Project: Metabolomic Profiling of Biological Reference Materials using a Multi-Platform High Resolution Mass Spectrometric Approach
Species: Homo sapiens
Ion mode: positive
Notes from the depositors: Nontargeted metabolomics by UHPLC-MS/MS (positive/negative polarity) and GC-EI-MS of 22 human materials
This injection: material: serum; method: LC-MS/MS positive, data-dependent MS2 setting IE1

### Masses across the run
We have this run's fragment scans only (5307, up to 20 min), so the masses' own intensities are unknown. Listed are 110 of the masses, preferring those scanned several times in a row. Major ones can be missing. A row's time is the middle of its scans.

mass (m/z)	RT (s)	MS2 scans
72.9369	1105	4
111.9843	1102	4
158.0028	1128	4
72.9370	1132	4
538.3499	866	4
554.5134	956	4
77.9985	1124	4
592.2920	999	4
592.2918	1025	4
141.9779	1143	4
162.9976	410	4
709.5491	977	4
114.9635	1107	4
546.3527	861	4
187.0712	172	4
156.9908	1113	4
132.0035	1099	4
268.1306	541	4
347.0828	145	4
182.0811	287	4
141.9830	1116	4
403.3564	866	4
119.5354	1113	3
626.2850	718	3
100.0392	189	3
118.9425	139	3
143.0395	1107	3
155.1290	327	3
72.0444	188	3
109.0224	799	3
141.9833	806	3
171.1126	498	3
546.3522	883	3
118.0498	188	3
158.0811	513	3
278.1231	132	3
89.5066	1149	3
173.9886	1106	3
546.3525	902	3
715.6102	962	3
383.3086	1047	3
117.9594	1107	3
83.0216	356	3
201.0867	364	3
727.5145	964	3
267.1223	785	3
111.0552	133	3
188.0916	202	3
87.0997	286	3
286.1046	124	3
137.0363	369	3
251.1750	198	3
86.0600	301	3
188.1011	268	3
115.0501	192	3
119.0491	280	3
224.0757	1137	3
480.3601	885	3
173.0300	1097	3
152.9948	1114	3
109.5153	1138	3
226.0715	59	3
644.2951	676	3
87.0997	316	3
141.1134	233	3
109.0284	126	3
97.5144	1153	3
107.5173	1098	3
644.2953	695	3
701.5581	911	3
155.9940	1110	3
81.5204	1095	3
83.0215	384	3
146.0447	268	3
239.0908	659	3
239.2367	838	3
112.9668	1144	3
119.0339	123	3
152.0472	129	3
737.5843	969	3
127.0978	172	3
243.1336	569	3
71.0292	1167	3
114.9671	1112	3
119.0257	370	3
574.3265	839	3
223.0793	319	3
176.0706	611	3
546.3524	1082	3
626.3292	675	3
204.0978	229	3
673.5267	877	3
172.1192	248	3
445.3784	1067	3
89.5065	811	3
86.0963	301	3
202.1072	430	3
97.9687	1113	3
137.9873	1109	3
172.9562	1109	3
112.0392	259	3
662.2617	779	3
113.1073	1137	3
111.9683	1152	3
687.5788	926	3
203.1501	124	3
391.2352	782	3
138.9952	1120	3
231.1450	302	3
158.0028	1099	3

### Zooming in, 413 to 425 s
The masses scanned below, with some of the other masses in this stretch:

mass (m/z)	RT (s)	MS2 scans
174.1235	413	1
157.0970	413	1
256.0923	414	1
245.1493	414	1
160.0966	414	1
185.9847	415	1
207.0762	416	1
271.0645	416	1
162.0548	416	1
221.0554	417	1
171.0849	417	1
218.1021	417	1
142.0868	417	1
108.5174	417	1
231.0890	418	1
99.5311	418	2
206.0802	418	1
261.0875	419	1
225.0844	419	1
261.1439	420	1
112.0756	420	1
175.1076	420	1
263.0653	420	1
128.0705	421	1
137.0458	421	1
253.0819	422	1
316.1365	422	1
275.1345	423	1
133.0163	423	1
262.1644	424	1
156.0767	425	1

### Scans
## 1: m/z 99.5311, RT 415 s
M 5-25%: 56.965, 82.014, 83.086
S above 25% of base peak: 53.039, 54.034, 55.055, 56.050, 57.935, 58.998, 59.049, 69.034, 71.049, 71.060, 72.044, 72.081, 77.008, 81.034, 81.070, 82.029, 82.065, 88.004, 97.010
No annotation.

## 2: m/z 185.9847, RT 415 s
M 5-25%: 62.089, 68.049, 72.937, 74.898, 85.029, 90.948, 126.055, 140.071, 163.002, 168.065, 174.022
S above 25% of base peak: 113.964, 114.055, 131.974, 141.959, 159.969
Reads as iron adduct ion (FeC5H8NO3+). Estimated probability 0.62.

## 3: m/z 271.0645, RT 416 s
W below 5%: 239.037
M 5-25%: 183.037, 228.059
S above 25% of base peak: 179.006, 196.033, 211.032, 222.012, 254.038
Precursor loses NH3 to 254.038, C2H5NO2 to 196.033. Formula candidates: C7H12N4NaO6+ 0.27.

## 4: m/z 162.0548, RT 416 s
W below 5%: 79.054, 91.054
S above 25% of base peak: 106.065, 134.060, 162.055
Composition C9H8NO2+; not identified further. Estimated probability 1.00.
Peaks: 106.065: C7H8N+ | 134.060: C8H8NO+ | 162.055: precursor
Chance of each structure for C9H7NO2 [M+H]+: 1-Methylisatin, CN1C(=O)C(=O)c2ccccc21, p=41% | Cn1c2occc2c2ccoc21, p=3% | other, p=56%

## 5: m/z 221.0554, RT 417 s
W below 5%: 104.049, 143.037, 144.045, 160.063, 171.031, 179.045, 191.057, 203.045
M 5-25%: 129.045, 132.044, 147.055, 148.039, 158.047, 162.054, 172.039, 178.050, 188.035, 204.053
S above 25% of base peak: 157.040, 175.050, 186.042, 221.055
Ion C10H9N2O4+, likely [M+H]+ of C10H8N2O4; structure open. Estimated probability 0.92.
Peaks: 104.049: C7H6N+ | 129.045: C8H5N2+ | 132.044: C8H6NO+ | 144.045: C9H6NO+ | 147.055: C8H7N2O+ | 148.039: C8H6NO2+ | 157.040: C9H5N2O+ | 158.047: C9H6N2O+• | 162.054: C9H8NO2+ | 175.050: C9H7N2O2+ | 178.050: C9H8NO3+ | 179.045: C8H7N2O3+ | 186.042: C10H6N2O2+• | 203.045: C10H7N2O3+ | 204.053: C10H8N2O3+• | 221.055: precursor
Chance of each structure for C10H8N2O4 [M+H]+: ON=Cc1ccc(-c2ccc(C=NO)o2)o1, p=7% | N,8-dihydroxy-4-oxo-1H-quinoline-2-carboxamide, O=C(NO)c1cc(=O)c2cccc(O)c2[nH]1, p=3% | other, p=90%

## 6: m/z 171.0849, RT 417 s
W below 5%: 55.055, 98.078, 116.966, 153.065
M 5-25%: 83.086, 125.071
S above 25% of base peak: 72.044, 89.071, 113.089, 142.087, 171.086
Fragments with one fitting formula: 89.071 C3H9N2O+, 83.086 C6H11+, 72.044 C3H6NO+.

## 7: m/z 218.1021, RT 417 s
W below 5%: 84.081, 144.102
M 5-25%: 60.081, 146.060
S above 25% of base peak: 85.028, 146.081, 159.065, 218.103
Tentative composition C9H16NO5+. Estimated probability 0.76.
Peaks: 60.081: C3H10N+ | 85.028: C4H5O2+ | 146.060: C9H8NO+ | 146.081: C6H12NO3+ | 159.065: C7H11O4+ | 218.103: precursor
Chance of each structure for C9H15NO5 [M+H]+: (3-carboxy-2-oxaldehydoyloxypropyl)-trimethylazanium, C[N+](C)(C)CC(CC(=O)[O-])OC(=O)C=O, p=11% | other, p=89%

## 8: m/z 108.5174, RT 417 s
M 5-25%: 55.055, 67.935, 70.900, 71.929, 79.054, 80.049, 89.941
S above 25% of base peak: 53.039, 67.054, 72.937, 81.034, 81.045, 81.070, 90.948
No annotation.

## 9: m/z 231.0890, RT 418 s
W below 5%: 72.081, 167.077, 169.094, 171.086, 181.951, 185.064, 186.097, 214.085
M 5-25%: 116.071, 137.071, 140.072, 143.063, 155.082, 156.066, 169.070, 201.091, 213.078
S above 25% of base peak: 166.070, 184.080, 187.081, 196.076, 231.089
Precursor loses H2O to 213.078. Fragments with one fitting formula: 155.082 C7H11N2O2+, 137.071 C7H9N2O+, 116.071 C5H10NO2+, 72.081 C4H10N+.

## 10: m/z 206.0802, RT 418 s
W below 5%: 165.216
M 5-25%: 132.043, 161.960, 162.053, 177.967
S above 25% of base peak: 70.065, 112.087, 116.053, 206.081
Fragments with one fitting formula: 112.087 C5H10N3+, 70.065 C4H8N+.

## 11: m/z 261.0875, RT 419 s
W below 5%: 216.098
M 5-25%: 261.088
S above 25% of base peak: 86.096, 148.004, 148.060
Formula candidates: C8H18N2NaO4S+ 0.11.

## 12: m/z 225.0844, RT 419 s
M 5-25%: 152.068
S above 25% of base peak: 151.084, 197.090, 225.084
Tentative composition C8H14N2NaO4+. Estimated probability 0.84.
Peaks: 151.084: C6H12N2NaO+ | 152.068: C6H11NNaO2+ | 197.090: C7H14N2NaO3+ | 225.084: precursor

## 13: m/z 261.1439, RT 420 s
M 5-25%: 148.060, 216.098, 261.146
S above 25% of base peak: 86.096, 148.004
Likely Leu-Glu, CC(C)CC(N)C(=O)NC(CCC(=O)O)C(=O)O or a close isomer (C11H20N2O5, [M+H]+). Estimated probability 0.82.
Peaks: 86.096: C5H12N+ | 148.060: C5H10NO4+ | 261.146: precursor

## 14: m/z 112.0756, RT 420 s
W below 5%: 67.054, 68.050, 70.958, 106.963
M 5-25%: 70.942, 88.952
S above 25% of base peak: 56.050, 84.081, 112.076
Composition C6H10NO+; not identified further. Estimated probability 1.00.
Peaks: 56.050: C3H6N+ | 84.081: C5H10N+ | 112.076: precursor

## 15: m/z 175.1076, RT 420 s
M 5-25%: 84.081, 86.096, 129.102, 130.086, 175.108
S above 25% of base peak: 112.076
Ion C7H15N2O3+, likely [M+H]+ of C7H14N2O3; structure open. Estimated probability 0.96. Likely class: Carboxylic acids and derivatives.
Peaks: 84.081: C5H10N+ | 86.096: C5H12N+ | 112.076: C6H10NO+ | 129.102: C6H13N2O+ | 130.086: C6H12NO2+ | 175.108: precursor
Chance of each structure for C7H14N2O3 [M+H]+: N-epsilon-Formyl-L-lysine, NC(CCCCNC=O)C(=O)O, p=12% | other, p=88%

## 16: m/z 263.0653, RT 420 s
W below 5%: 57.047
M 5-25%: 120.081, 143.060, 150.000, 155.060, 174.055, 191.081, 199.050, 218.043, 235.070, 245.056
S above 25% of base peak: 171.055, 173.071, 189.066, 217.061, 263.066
Ion C12H11N2O5+, likely [M+H]+ of C12H10N2O5; structure open. Estimated probability 0.95.
Peaks: 143.060: C9H7N2+ | 155.060: C10H7N2+ | 171.055: C10H7N2O+ | 173.071: C10H9N2O+ | 174.055: C10H8NO2+ | 189.066: C10H9N2O2+ | 191.081: C10H11N2O2+ | 199.050: C11H7N2O2+ | 217.061: C11H9N2O3+ | 245.056: C12H9N2O4+ | 263.066: precursor

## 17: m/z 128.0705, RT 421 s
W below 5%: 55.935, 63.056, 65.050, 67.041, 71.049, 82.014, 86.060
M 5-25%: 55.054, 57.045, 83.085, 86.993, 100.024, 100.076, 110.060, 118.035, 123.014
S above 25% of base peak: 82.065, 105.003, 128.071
Composition C6H10NO2+; not identified further. Estimated probability 0.99.
Peaks: 55.054: C4H7+ | 71.049: C4H7O+ | 82.065: C5H8N+ | 86.060: C4H8NO+ | 100.076: C5H10NO+ | 110.060: C6H8NO+ | 128.071: precursor

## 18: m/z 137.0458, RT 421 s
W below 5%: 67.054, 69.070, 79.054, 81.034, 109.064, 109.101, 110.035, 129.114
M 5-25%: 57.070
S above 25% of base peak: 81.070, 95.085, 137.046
Ion C5H5N4O+, likely [M+H]+ of C5H4N4O; structure open.

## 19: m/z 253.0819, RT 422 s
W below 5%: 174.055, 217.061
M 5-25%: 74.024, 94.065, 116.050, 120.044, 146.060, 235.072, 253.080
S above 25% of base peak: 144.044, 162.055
Ion C11H13N2O5+, likely [M+H]+ of C11H12N2O5; structure open. Estimated probability 0.98.
Peaks: 74.024: C2H4NO2+ | 94.065: C6H8N+ | 116.050: C8H6N+ | 120.044: C7H6NO+ | 144.044: C9H6NO+ | 146.060: C9H8NO+ | 162.055: C9H8NO2+ | 174.055: C10H8NO2+ | 217.061: C11H9N2O3+ | 235.072: C11H11N2O4+ | 253.080: precursor
Chance of each structure for C11H12N2O5 [M+H]+: NC(CC(=O)Nc1ccccc1C(=O)O)C(=O)O (in silico), p=11% | 2-[(2-aminobenzoyl)amino]butanedioic acid, Nc1ccccc1C(=O)NC(CC(=O)O)C(=O)O, p=11% | 2-amino-4-[2-(carboxyamino)phenyl]-4-oxobutanoic acid, NC(CC(=O)c1ccccc1NC(=O)O)C(=O)O, p=4% | other, p=74%

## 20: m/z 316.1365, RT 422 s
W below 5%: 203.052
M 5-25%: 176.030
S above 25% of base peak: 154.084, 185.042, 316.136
Ion C12H23NNaO7+, likely [M+Na]+ of C12H23NO7; structure open. Estimated probability 0.72.
Peaks: 154.084: C6H13NNaO2+ | 185.042: C6H10NaO5+ | 316.136: precursor
Chance of each structure for C12H23NO7 [M+Na]+: Fructosyl isoleucine, CCC(C)C(NC1(CO)OC(CO)C(O)C1O)C(=O)O, p=7% | Fructosyl leucine, CC(C)CC(NC1(CO)OC(CO)C(O)C1O)C(=O)O, p=6% | CC(=O)NCCCCOC1OC(CO)C(O)C(O)C1O (in silico), p=3% | other, p=84%

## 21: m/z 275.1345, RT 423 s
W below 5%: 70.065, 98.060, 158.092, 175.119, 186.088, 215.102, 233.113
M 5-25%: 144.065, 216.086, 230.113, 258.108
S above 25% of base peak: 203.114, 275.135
Ion C10H19N4O5+, likely [M+H]+ of C10H18N4O5; structure open. Estimated probability 0.85. Likely class: Carboxylic acids and derivatives.
Peaks: 98.060: C5H8NO+ | 144.065: C6H10NO3+ | 158.092: C6H12N3O2+ | 186.088: C7H12N3O3+ | 203.114: C7H15N4O3+ | 216.086: C9H14NO5+ | 230.113: C9H16N3O4+ | 233.113: C9H17N2O5+ | 258.108: C10H16N3O5+ | 275.135: precursor

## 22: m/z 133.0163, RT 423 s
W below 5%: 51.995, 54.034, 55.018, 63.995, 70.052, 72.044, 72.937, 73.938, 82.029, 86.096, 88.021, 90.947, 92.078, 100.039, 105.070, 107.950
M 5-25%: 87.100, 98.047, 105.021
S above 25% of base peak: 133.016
Tentative composition C4H6ClN2O+. Estimated probability 0.65.
Peaks: 54.034: C3H4N+ | 55.018: C3H3O+ | 63.995: CH3ClN+ | 72.044: C3H6NO+ | 82.029: C4H4NO+ | 105.021: C3H6ClN2+ | 133.016: precursor
Chance of each structure for C4H5ClN2O [M+H]+: 2-chloro-5-methyl-4H-pyrazol-3-one, CC1=NN(Cl)C(=O)C1, p=20% | 1-chloro-5-iminopyrrolidin-2-one, N=C1CCC(=O)N1Cl, p=15% | other, p=65%

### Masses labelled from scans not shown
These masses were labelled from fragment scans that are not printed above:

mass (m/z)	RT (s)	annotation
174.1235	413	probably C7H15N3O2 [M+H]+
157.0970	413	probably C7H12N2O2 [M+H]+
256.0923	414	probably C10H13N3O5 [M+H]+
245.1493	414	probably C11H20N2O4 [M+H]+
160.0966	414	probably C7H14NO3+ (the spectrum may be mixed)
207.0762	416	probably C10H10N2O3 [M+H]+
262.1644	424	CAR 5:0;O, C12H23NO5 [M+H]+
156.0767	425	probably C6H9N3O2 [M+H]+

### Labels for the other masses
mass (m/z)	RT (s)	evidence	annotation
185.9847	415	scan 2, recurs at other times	probably an iron adduct ion (perhaps background, or a peak's tail)
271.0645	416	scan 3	unlabelled
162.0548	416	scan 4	C9H8NO2+
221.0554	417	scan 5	probably C10H8N2O4 [M+H]+
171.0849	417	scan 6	unlabelled
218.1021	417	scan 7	tentatively C9H16NO5+
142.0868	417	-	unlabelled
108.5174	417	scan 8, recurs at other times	unlabelled (perhaps background, or a peak's tail)
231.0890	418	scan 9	unlabelled
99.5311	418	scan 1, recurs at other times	unlabelled (perhaps background, or a peak's tail)
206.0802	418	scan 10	unlabelled
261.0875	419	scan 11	unlabelled
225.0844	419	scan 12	tentatively C8H14N2NaO4+
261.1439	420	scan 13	likely Leu-Glu or an isomer, C11H20N2O5 [M+H]+
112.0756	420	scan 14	C6H10NO+
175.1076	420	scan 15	probably C7H14N2O3 [M+H]+
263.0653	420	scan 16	probably C12H10N2O5 [M+H]+
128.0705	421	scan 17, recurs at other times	C6H10NO2+ (perhaps background, or a peak's tail)
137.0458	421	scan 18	probably C5H4N4O [M+H]+
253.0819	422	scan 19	probably C11H12N2O5 [M+H]+
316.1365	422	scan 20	probably C12H23NO7 [M+Na]+
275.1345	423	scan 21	probably C10H18N4O5 [M+H]+
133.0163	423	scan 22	tentatively C4H6ClN2O+